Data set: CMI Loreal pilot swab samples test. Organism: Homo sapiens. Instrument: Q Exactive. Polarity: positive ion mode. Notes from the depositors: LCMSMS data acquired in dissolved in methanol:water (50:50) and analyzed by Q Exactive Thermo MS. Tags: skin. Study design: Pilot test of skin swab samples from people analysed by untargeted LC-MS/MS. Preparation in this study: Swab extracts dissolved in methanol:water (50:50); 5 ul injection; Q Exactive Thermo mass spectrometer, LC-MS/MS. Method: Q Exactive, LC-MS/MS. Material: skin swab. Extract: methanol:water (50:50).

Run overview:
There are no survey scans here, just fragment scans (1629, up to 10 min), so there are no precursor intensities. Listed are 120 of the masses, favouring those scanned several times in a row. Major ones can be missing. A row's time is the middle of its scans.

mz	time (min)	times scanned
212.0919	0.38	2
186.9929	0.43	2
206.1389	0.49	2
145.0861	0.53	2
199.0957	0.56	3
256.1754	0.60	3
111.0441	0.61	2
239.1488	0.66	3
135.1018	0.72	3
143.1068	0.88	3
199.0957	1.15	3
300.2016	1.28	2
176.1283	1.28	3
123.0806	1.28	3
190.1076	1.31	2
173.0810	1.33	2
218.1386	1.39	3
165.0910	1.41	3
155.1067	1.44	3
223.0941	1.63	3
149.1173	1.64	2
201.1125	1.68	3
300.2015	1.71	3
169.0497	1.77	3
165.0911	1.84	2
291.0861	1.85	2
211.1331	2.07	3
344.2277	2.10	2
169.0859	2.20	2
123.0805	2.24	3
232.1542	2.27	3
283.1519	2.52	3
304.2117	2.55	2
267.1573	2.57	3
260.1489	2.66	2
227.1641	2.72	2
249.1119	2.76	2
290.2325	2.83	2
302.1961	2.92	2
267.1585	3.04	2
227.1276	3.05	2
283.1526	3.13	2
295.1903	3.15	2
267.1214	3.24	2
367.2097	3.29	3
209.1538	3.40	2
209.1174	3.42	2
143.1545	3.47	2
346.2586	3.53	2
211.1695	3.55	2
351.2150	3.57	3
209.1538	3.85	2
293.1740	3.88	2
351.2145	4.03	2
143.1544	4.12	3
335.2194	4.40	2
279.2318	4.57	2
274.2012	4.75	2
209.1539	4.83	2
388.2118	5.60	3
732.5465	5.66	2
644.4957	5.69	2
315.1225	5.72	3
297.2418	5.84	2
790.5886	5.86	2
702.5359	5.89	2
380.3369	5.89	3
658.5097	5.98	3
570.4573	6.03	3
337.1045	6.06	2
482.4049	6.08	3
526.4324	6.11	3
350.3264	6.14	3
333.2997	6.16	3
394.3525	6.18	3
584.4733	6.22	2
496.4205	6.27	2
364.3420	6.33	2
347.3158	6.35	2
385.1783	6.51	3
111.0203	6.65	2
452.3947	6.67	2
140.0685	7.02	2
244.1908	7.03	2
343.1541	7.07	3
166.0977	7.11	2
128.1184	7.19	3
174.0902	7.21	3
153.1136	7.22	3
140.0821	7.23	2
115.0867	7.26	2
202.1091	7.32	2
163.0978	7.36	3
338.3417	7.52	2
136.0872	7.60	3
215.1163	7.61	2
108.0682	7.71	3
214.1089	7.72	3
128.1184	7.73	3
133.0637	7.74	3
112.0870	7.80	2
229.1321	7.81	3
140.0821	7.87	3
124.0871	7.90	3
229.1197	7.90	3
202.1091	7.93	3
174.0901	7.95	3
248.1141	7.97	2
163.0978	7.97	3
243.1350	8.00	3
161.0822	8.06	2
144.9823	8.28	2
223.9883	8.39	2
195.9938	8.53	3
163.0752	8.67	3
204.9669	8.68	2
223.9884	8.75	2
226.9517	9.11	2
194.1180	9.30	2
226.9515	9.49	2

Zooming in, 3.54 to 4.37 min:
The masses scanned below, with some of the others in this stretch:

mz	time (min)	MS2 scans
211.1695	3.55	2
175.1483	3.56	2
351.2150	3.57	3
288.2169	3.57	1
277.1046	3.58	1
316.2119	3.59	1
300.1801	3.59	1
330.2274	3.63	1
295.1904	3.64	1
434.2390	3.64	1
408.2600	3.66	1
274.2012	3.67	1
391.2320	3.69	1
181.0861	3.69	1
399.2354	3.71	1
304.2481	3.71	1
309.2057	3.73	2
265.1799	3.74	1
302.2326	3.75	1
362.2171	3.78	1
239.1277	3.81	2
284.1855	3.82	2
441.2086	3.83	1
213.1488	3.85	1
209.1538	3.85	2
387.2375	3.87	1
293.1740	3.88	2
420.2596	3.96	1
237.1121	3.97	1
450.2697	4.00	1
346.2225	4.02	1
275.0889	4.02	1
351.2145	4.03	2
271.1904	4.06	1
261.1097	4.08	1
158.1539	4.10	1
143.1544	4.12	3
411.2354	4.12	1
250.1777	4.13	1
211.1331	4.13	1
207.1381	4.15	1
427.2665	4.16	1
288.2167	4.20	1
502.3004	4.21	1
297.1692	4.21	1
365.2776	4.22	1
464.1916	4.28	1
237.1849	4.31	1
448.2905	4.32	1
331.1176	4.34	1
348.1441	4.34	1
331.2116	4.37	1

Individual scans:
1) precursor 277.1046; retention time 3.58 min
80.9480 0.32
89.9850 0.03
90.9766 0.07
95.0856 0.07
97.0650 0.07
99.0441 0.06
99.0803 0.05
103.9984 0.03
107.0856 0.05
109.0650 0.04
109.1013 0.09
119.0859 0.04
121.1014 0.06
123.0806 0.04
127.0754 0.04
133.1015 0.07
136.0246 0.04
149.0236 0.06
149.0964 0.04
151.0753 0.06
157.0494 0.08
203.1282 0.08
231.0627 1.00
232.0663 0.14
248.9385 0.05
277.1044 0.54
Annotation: Ion C13H18NaO5+, likely [M+Na]+ of C13H18O5; structure open. Estimated probability 0.96.
Peak assignments: 277.1044: C13H18NaO5+ precursor | 231.0627: C11H12NaO4+ loss of C2H6O | 157.0494: C7H9O4+ | 151.0753: C9H11O2+ | 149.0964: C10H13O+ | 149.0236: C8H5O3+ | 133.1015: C10H13+ | 127.0754: C7H11O2+ | 121.1014: C9H13+ | 119.0859: C9H11+ | 109.1013: C8H13+ | 109.0650: C7H9O+ | 107.0856: C8H11+ | 99.0803: C6H11O+ | 99.0441: C5H7O2+ | 97.0650: C6H9O+ | 95.0856: C7H11+

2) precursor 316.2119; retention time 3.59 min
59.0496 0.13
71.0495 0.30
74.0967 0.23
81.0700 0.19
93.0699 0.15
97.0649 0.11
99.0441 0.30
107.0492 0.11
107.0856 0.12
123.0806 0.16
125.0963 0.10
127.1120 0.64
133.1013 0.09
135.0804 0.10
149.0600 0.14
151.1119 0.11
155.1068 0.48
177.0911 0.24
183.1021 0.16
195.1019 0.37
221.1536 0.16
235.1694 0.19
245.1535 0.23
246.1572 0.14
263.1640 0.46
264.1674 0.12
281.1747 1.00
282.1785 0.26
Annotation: The ion is C16H30NO5+. Estimated probability 1.00.
Peak assignments: 281.1747: C16H25O4+ loss of H2O + NH3 | 263.1640: C16H23O3+ loss of 2 H2O + NH3 | 245.1535: C16H21O2+ | 235.1694: C15H23O2+ | 221.1536: C14H21O2+ | 183.1021: C10H15O3+ | 155.1068: C9H15O2+ | 151.1119: C10H15O+ | 149.0600: C9H9O2+ | 135.0804: C9H11O+ | 133.1013: C10H13+ | 127.1120: C8H15O+ | 125.0963: C8H13O+ | 123.0806: C8H11O+ | 107.0856: C8H11+ | 107.0492: C7H7O+ | 99.0441: C5H7O2+ | 97.0649: C6H9O+ | 93.0699: C7H9+ | 81.0700: C6H9+ | 71.0495: C4H7O+ | 59.0496: C3H7O+

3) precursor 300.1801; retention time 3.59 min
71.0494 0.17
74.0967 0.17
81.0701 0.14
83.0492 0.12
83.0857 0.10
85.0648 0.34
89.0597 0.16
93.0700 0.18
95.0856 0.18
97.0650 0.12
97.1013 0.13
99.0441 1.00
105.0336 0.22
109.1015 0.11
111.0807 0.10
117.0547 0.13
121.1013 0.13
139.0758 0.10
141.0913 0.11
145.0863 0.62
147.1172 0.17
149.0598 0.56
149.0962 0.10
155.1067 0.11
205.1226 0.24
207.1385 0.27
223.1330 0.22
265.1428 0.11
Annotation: Ion C15H26NO5+, likely [M+NH4]+ of C15H22O5; structure open. Estimated probability 1.00.
Peak assignments: 265.1428: C15H21O4+ loss of H2O + NH3 | 223.1330: C13H19O3+ loss of C2H7NO2 | 207.1385: C13H19O2+ loss of C2H7NO3 | 205.1226: C13H17O2+ | 155.1067: C9H15O2+ | 149.0962: C10H13O+ | 149.0598: C9H9O2+ | 147.1172: C11H15+ | 145.0863: C7H13O3+ | 141.0913: C8H13O2+ | 139.0758: C8H11O2+ | 121.1013: C9H13+ | 117.0547: C5H9O3+ | 111.0807: C7H11O+ | 109.1015: C8H13+ | 105.0336: C7H5O+ | 99.0441: C5H7O2+ | 97.1013: C7H13+ | 97.0650: C6H9O+ | 95.0856: C7H11+ | 93.0700: C7H9+ | 89.0597: C4H9O2+ | 85.0648: C5H9O+ | 83.0857: C6H11+ | 83.0492: C5H7O+ | 81.0701: C6H9+ | 71.0494: C4H7O+
Candidates for C15H22O5 [M+NH4]+, with the chance of each: artemisinin, CC1CCC2C(C)C(=O)OC3OC4(C)CCC1C32OO4 (12%) | CC(C=CC1(O)C2(C)COC1(C)CC(O)C2)=CC(=O)O (5%) | CC1CCC2C(C)(C=O)OC3OC4(C)CCC1C32OO4 (5%) | 3,4-dimethyl-5-carboxyethyl-2-furanhexanoic acid, Cc1c(CCCCCC(=O)O)oc(CCC(=O)O)c1C (3%) | something else (75%)

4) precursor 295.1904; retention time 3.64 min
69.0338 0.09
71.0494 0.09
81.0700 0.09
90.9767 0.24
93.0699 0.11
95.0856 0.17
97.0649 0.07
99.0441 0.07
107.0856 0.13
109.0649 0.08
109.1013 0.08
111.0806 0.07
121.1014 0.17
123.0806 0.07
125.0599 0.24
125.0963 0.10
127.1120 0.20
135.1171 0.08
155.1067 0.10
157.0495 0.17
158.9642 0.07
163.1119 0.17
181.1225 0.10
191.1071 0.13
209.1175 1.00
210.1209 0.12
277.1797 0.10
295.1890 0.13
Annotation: The ion is C17H27O4+. Estimated probability 1.00.
Peak assignments: 295.1890: C17H27O4+ precursor | 277.1797: C17H25O3+ loss of H2O | 209.1175: C12H17O3+ loss of C5H10O | 191.1071: C12H15O2+ | 181.1225: C11H17O2+ | 163.1119: C11H15O+ | 157.0495: C7H9O4+ | 155.1067: C9H15O2+ | 135.1171: C10H15+ | 127.1120: C8H15O+ | 125.0963: C8H13O+ | 125.0599: C7H9O2+ | 123.0806: C8H11O+ | 121.1014: C9H13+ | 111.0806: C7H11O+ | 109.1013: C8H13+ | 109.0649: C7H9O+ | 107.0856: C8H11+ | 99.0441: C5H7O2+ | 97.0649: C6H9O+ | 95.0856: C7H11+ | 93.0699: C7H9+ | 81.0700: C6H9+ | 71.0494: C4H7O+ | 69.0338: C4H5O+

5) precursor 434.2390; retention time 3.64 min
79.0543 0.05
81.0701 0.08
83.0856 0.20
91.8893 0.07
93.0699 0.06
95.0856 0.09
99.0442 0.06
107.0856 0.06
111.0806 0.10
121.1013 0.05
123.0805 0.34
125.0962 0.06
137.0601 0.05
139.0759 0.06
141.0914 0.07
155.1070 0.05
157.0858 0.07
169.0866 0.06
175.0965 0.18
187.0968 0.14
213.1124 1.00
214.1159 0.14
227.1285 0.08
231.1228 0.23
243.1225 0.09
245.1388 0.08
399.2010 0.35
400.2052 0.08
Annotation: Ion C20H36NO9+, likely [M+NH4]+ of C20H32O9; structure open. Estimated probability 0.98.
Peak assignments: 399.2010: C20H31O8+ loss of H2O + NH3 | 245.1388: C12H21O5+ | 243.1225: C12H19O5+ | 231.1228: C11H19O5+ | 227.1285: C12H19O4+ | 213.1124: C11H17O4+ | 187.0968: C9H15O4+ | 175.0965: C8H15O4+ | 169.0866: C9H13O3+ | 157.0858: C8H13O3+ | 155.1070: C9H15O2+ | 141.0914: C8H13O2+ | 139.0759: C8H11O2+ | 137.0601: C8H9O2+ | 125.0962: C8H13O+ | 123.0805: C8H11O+ | 121.1013: C9H13+ | 111.0806: C7H11O+ | 107.0856: C8H11+ | 99.0442: C5H7O2+ | 95.0856: C7H11+ | 93.0699: C7H9+ | 83.0856: C6H11+ | 81.0701: C6H9+ | 79.0543: C6H7+

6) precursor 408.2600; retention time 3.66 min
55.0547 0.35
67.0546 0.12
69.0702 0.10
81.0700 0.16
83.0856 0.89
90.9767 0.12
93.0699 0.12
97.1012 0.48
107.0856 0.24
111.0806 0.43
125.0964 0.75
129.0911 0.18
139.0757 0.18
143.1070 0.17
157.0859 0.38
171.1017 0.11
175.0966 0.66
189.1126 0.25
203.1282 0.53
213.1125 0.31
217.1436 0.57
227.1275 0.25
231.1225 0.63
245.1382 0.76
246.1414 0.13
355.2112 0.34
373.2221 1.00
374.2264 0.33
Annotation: Ion C19H38NO8+, likely [M+NH4]+ of C19H34O8; structure open. Estimated probability 0.99.
Peak assignments: 373.2221: C19H33O7+ loss of H2O + NH3 | 355.2112: C19H31O6+ loss of 2 H2O + NH3 | 245.1382: C12H21O5+ | 231.1225: C11H19O5+ | 217.1436: C11H21O4+ | 213.1125: C11H17O4+ | 203.1282: C10H19O4+ | 189.1126: C9H17O4+ | 175.0966: C8H15O4+ | 171.1017: C9H15O3+ | 157.0859: C8H13O3+ | 143.1070: C8H15O2+ | 139.0757: C8H11O2+ | 129.0911: C7H13O2+ | 125.0964: C8H13O+ | 111.0806: C7H11O+ | 107.0856: C8H11+ | 97.1012: C7H13+ | 93.0699: C7H9+ | 83.0856: C6H11+ | 81.0700: C6H9+ | 69.0702: C5H9+ | 67.0546: C5H7+ | 55.0547: C4H7+

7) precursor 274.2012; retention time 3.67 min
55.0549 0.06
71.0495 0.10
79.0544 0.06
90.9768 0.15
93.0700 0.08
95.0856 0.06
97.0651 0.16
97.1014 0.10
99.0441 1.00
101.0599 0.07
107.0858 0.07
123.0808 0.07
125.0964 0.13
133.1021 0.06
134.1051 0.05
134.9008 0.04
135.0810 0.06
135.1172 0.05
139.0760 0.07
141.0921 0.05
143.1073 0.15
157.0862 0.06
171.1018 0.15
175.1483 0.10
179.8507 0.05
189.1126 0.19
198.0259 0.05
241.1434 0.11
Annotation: The ion is C14H28NO4+. Estimated probability 0.91.
Peak assignments: 189.1126: C9H17O4+ loss of C5H11N | 175.1483: C13H19+ | 171.1018: C9H15O3+ | 157.0862: C8H13O3+ | 143.1073: C8H15O2+ | 141.0921: C8H13O2+ | 139.0760: C8H11O2+ | 135.1172: C10H15+ | 135.0810: C9H11O+ | 133.1021: C10H13+ | 125.0964: C8H13O+ | 123.0808: C8H11O+ | 107.0858: C8H11+ | 101.0599: C5H9O2+ | 99.0441: C5H7O2+ | 97.1014: C7H13+ | 97.0651: C6H9O+ | 95.0856: C7H11+ | 93.0700: C7H9+ | 79.0544: C6H7+ | 71.0495: C4H7O+ | 55.0549: C4H7+

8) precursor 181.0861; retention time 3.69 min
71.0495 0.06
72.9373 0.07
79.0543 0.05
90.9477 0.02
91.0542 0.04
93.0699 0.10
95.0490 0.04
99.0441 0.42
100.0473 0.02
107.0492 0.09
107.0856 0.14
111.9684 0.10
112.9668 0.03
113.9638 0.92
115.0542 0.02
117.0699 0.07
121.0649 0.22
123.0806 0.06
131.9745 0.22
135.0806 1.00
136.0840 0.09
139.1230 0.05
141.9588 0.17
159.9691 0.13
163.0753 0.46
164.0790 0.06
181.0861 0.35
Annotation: The ion is C10H13O3+. Estimated probability 0.99.
Peak assignments: 181.0861: C10H13O3+ precursor | 163.0753: C10H11O2+ loss of H2O | 135.0806: C9H11O+ loss of CH2O2 | 123.0806: C8H11O+ loss of C2H2O2 | 121.0649: C8H9O+ loss of C2H4O2 | 117.0699: C9H9+ loss of CH2O2 + H2O | 107.0856: C8H11+ loss of C2H2O3 | 107.0492: C7H7O+ loss of C3H6O2 | 99.0441: C5H7O2+ loss of C5H6O | 93.0699: C7H9+ loss of C3H4O3 | 79.0543: C6H7+ | 71.0495: C4H7O+

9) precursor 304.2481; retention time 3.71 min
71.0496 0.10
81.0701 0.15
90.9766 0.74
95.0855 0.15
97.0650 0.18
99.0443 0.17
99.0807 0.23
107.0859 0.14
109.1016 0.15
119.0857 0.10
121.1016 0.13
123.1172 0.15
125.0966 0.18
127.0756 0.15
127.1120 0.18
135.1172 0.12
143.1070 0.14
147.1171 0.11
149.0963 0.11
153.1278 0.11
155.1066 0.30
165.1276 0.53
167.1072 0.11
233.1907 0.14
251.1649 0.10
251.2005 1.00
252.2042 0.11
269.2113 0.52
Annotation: Ion C16H34NO4+, likely [M+NH4]+ of C16H30O4; structure open. Estimated probability 0.84.
Peak assignments: 269.2113: C16H29O3+ loss of H2O + NH3 | 251.2005: C16H27O2+ loss of 2 H2O + NH3 | 233.1907: C16H25O+ | 167.1072: C10H15O2+ | 165.1276: C11H17O+ | 155.1066: C9H15O2+ | 153.1278: C10H17O+ | 149.0963: C10H13O+ | 147.1171: C11H15+ | 143.1070: C8H15O2+ | 135.1172: C10H15+ | 127.1120: C8H15O+ | 127.0756: C7H11O2+ | 125.0966: C8H13O+ | 123.1172: C9H15+ | 121.1016: C9H13+ | 119.0857: C9H11+ | 109.1016: C8H13+ | 107.0859: C8H11+ | 99.0807: C6H11O+ | 99.0443: C5H7O2+ | 97.0650: C6H9O+ | 95.0855: C7H11+ | 81.0701: C6H9+ | 71.0496: C4H7O+

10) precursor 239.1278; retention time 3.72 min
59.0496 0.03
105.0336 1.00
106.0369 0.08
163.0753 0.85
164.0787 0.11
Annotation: Ion C13H19O4+, likely [M+H]+ of C13H18O4; structure open. Estimated probability 0.96. Class: Benzene and substituted derivatives.
Peak assignments: 163.0753: C10H11O2+ loss of C3H8O2 | 105.0336: C7H5O+

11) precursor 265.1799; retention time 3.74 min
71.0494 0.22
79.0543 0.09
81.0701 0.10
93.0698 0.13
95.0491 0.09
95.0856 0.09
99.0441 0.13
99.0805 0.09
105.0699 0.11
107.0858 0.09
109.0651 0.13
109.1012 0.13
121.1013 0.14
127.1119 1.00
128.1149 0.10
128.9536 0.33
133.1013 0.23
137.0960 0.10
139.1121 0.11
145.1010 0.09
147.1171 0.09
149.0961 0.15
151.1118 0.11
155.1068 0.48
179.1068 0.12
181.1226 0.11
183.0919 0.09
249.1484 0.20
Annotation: The ion is C16H25O3+. Estimated probability 0.94.
Peak assignments: 249.1484: C15H21O3+ loss of CH4 | 181.1226: C11H17O2+ loss of C5H8O | 179.1068: C11H15O2+ loss of C5H10O | 155.1068: C9H15O2+ | 151.1118: C10H15O+ | 149.0961: C10H13O+ | 147.1171: C11H15+ | 145.1010: C11H13+ | 139.1121: C9H15O+ | 137.0960: C9H13O+ | 133.1013: C10H13+ | 127.1119: C8H15O+ | 121.1013: C9H13+ | 109.1012: C8H13+ | 109.0651: C7H9O+ | 107.0858: C8H11+ | 105.0699: C8H9+ | 99.0805: C6H11O+ | 99.0441: C5H7O2+ | 95.0856: C7H11+ | 95.0491: C6H7O+ | 93.0698: C7H9+ | 81.0701: C6H9+ | 79.0543: C6H7+ | 71.0494: C4H7O+

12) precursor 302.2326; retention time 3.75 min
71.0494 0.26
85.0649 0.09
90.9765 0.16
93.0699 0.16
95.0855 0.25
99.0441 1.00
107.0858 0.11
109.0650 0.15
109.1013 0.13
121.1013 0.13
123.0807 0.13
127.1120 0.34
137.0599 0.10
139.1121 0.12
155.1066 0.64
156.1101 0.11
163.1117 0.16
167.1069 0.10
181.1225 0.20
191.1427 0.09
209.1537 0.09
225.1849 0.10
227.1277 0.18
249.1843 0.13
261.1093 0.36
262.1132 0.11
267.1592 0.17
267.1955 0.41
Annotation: Ion C16H32NO4+, likely [M+NH4]+ of C16H28O4; structure open. Estimated probability 0.95.
Peak assignments: 267.1955: C16H27O3+ loss of H2O + NH3 | 249.1843: C16H25O2+ loss of 2 H2O + NH3 | 225.1849: C14H25O2+ loss of C2H7NO2 | 209.1537: C13H21O2+ | 191.1427: C13H19O+ | 163.1117: C11H15O+ | 155.1066: C9H15O2+ | 139.1121: C9H15O+ | 137.0599: C8H9O2+ | 127.1120: C8H15O+ | 123.0807: C8H11O+ | 121.1013: C9H13+ | 109.1013: C8H13+ | 109.0650: C7H9O+ | 107.0858: C8H11+ | 99.0441: C5H7O2+ | 95.0855: C7H11+ | 93.0699: C7H9+ | 85.0649: C5H9O+ | 71.0494: C4H7O+

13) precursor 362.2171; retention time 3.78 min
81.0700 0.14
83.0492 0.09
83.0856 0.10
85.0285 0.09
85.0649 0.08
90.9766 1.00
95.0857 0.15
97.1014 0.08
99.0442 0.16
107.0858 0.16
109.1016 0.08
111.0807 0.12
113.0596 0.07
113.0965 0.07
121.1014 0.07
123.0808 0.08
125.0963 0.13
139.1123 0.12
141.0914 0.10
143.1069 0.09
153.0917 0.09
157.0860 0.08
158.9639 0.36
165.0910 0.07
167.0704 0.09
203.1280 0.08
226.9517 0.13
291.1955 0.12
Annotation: Best ion formula, uncertain: C17H32NO7+. This spectrum alone may not be enough to confirm it. Some main peaks are unassigned, so the spectrum may be mixed.

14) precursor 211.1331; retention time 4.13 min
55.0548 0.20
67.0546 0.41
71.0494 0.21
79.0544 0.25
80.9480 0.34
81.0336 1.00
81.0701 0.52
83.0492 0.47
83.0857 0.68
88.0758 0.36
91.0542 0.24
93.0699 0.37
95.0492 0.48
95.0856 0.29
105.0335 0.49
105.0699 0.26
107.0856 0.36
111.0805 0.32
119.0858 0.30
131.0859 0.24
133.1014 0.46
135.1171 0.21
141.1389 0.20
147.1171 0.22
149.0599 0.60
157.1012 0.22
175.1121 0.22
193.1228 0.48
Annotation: Ion C12H19O3+, likely [M+H]+ of C12H18O3; structure open. Estimated probability 0.82.
Peak assignments: 193.1228: C12H17O2+ loss of H2O | 175.1121: C12H15O+ loss of 2 H2O | 157.1012: C12H13+ loss of 3 H2O | 149.0599: C9H9O2+ | 147.1171: C11H15+ loss of CH2O2 + H2O | 135.1171: C10H15+ loss of C2H4O3 | 133.1014: C10H13+ loss of C2H6O3 | 131.0859: C10H11+ | 119.0858: C9H11+ loss of C3H8O3 | 111.0805: C7H11O+ | 107.0856: C8H11+ | 105.0699: C8H9+ | 105.0335: C7H5O+ | 95.0856: C7H11+ | 95.0492: C6H7O+ | 93.0699: C7H9+ | 91.0542: C7H7+ | 83.0857: C6H11+ | 83.0492: C5H7O+ | 81.0701: C6H9+ | 81.0336: C5H5O+ | 79.0544: C6H7+ | 71.0494: C4H7O+ | 67.0546: C5H7+ | 55.0548: C4H7+

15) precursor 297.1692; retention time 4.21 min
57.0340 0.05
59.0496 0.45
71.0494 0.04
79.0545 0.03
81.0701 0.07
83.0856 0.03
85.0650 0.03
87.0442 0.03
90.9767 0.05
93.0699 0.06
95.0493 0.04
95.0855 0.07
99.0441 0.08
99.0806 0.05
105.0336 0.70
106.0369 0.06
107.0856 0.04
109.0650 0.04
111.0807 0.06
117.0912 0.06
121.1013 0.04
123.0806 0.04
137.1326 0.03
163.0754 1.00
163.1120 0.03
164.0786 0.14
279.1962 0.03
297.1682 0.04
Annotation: Ion C16H25O5+, likely [M+H]+ of C16H24O5; structure open. Estimated probability 0.92. Class: Benzene and substituted derivatives.
Peak assignments: 297.1682: C16H25O5+ precursor | 163.0754: C10H11O2+ | 123.0806: C8H11O+ | 117.0912: C6H13O2+ | 111.0807: C7H11O+ | 105.0336: C7H5O+ | 99.0806: C6H11O+ | 99.0441: C5H7O2+ | 95.0855: C7H11+ | 93.0699: C7H9+ | 81.0701: C6H9+ | 59.0496: C3H7O+ | 57.0340: C3H5O+
Candidates for C16H24O5 [M+H]+, with the chance of each: CC(CO)OCC(C)OCC(C)OC(=O)c1ccccc1 (19%) | 2-[2-(2-hydroxypropoxy)propoxy]propyl benzoate, CC(O)COC(C)COC(C)COC(=O)c1ccccc1 (5%) | something else (76%)

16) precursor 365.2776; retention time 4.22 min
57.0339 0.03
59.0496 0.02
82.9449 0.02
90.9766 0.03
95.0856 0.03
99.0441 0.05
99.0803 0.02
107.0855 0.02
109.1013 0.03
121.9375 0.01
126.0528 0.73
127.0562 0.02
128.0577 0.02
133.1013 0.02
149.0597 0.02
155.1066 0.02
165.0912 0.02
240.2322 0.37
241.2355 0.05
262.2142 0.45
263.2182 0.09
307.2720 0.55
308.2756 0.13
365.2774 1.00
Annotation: Lauramidopropyl betaine, CCCCCCCCCCCC(=O)NCCC[N+](C)(C)CC(=O)[O-] or a close isomer (C19H38N2O3, [M+Na]+). Estimated probability 0.91. Class: Carboxylic acids and derivatives.
Peak assignments: 365.2774: C19H38N2NaO3+ precursor | 307.2720: C17H36N2NaO+ loss of C2H2O2 | 262.2142: C15H29NNaO+ | 240.2322: C15H30NO+ | 126.0528: C4H9NNaO2+ | 99.0441: C5H7O2+ | 57.0339: C3H5O+

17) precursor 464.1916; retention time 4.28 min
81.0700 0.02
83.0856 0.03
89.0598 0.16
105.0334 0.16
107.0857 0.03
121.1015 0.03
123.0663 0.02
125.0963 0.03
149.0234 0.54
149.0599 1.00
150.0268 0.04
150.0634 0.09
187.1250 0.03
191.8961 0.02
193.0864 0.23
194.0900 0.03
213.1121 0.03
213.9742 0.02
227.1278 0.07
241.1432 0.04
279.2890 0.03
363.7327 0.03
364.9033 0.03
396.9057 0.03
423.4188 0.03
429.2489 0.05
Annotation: Ion C23H30NO9+, likely [M+NH4]+ of C23H26O9; structure open. Estimated probability 0.97. Class: Benzene and substituted derivatives.
Peak assignments: 227.1278: C12H19O4+ | 193.0864: C11H13O3+ | 149.0599: C9H9O2+ | 149.0234: C8H5O3+ | 105.0334: C7H5O+ | 89.0598: C4H9O2+
Candidates for C23H26O9 [M+NH4]+, with the chance of each: O=C(OCCOCCOC(=O)c1ccccc1C(=O)OCCOCCO)c1ccccc1 (in silico) (23%) | something else (77%)

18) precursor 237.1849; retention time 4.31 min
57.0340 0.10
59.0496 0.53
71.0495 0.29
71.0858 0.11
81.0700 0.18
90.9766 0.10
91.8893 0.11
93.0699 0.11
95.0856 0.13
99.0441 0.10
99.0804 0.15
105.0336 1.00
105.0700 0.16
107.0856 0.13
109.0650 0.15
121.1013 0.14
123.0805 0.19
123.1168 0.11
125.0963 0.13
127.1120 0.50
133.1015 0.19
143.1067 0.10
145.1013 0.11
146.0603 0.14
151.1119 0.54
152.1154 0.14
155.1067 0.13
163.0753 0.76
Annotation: Ion C15H25O2+, likely [M+H]+ of C15H24O2; structure open. Estimated probability 0.93.
Peak assignments: 155.1067: C9H15O2+ loss of C6H10 | 151.1119: C10H15O+ loss of C5H10O | 143.1067: C8H15O2+ loss of C7H10 | 133.1015: C10H13+ | 127.1120: C8H15O+ | 125.0963: C8H13O+ | 123.1168: C9H15+ | 123.0805: C8H11O+ | 121.1013: C9H13+ | 109.0650: C7H9O+ | 107.0856: C8H11+ | 105.0700: C8H9+ | 105.0336: C7H5O+ | 99.0804: C6H11O+ | 99.0441: C5H7O2+ | 95.0856: C7H11+ | 93.0699: C7H9+ | 81.0700: C6H9+ | 71.0858: C5H11+ | 71.0495: C4H7O+ | 59.0496: C3H7O+ | 57.0340: C3H5O+

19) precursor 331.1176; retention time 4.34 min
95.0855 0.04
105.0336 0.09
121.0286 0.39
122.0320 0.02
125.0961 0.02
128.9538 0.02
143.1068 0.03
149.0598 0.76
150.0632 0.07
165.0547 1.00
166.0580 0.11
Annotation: Ion C18H19O6+, likely [M+H]+ of C18H18O6; structure open. Estimated probability 0.98. Class: Benzene and substituted derivatives.
Peak assignments: 165.0547: C9H9O3+ | 149.0598: C9H9O2+ | 121.0286: C7H5O2+ | 105.0336: C7H5O+
Candidates for C18H18O6 [M+H]+, with the chance of each: O=C(OCCOCCOC(=O)c1ccc(O)cc1)c1ccccc1 (in silico) (15%) | O=C(OCCOCCOC(=O)c1ccccc1O)c1ccccc1 (in silico) (3%) | something else (82%)

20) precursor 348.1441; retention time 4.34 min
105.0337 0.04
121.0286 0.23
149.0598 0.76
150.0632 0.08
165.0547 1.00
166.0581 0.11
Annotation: Elutes with scan 19, and together they fit one molecule, C18H18O6, as [M+H]+ there and [M+NH4]+ here. So this ion is probably C18H22NO6+.
Peak assignments: 165.0547: C9H9O3+ | 149.0598: C9H9O2+ | 121.0286: C7H5O2+ | 105.0337: C7H5O+

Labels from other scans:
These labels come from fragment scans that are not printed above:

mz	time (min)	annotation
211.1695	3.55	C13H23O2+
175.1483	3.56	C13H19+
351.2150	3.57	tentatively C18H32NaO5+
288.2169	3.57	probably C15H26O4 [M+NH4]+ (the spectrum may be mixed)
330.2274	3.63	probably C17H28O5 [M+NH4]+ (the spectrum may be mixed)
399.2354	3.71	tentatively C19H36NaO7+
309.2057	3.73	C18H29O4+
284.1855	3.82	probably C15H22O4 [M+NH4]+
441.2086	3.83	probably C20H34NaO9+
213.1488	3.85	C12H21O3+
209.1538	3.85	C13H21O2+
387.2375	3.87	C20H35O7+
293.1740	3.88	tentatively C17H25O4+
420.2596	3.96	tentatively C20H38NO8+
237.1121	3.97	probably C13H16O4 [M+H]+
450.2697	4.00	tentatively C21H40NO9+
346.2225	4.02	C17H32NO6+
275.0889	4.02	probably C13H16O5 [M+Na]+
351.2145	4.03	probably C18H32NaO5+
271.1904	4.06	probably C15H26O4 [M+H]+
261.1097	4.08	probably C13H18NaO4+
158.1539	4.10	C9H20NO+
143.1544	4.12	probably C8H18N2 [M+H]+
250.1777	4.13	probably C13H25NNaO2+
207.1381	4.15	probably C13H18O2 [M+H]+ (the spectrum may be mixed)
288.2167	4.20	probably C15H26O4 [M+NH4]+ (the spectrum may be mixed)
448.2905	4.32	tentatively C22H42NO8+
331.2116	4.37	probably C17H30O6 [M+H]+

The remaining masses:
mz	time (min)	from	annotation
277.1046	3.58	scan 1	probably C13H18O5 [M+Na]+
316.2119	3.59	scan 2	C16H30NO5+
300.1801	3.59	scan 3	probably C15H22O5 [M+NH4]+
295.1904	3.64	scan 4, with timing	probably [M+H-H2O]+ of the molecule that gives 330.2274 (C17H28O5)
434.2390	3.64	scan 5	probably C20H32O9 [M+NH4]+
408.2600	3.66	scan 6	probably C19H34O8 [M+NH4]+
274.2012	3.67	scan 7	C14H28NO4+
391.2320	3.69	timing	probably [M+H]+ of the molecule that gives 408.2600 (C19H34O8)
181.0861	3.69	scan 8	C10H13O3+
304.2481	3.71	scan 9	probably C16H30O4 [M+NH4]+
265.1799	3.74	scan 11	C16H25O3+
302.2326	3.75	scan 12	probably C16H28O4 [M+NH4]+
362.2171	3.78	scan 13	tentatively C17H32NO7+ (the spectrum may be mixed)
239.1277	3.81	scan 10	probably C13H18O4 [M+H]+
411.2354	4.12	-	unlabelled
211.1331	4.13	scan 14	probably C12H18O3 [M+H]+
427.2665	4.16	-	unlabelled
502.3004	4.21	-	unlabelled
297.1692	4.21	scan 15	probably C16H24O5 [M+H]+
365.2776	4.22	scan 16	Lauramidopropyl betaine or an isomer, C19H38N2O3 [M+Na]+, usually a lab contaminant
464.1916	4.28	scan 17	probably C23H26O9 [M+NH4]+
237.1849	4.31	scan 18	probably C15H24O2 [M+H]+
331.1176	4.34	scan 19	probably C18H18O6 [M+H]+
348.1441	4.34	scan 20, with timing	probably [M+NH4]+ of the molecule that gives 331.1176 (C18H18O6)

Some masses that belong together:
- At 3.63 min, 2 masses probably come from one molecule, C17H28O5: 330.2274 [M+NH4]+ and 295.1904 [M+H-H2O]+.
- At 3.66 min, 2 masses probably come from one molecule, C19H34O8: 408.2600 [M+NH4]+ and 391.2320 [M+H]+.
- At 4.34 min, 2 masses probably come from one molecule, C18H18O6: 331.1176 [M+H]+ and 348.1441 [M+NH4]+.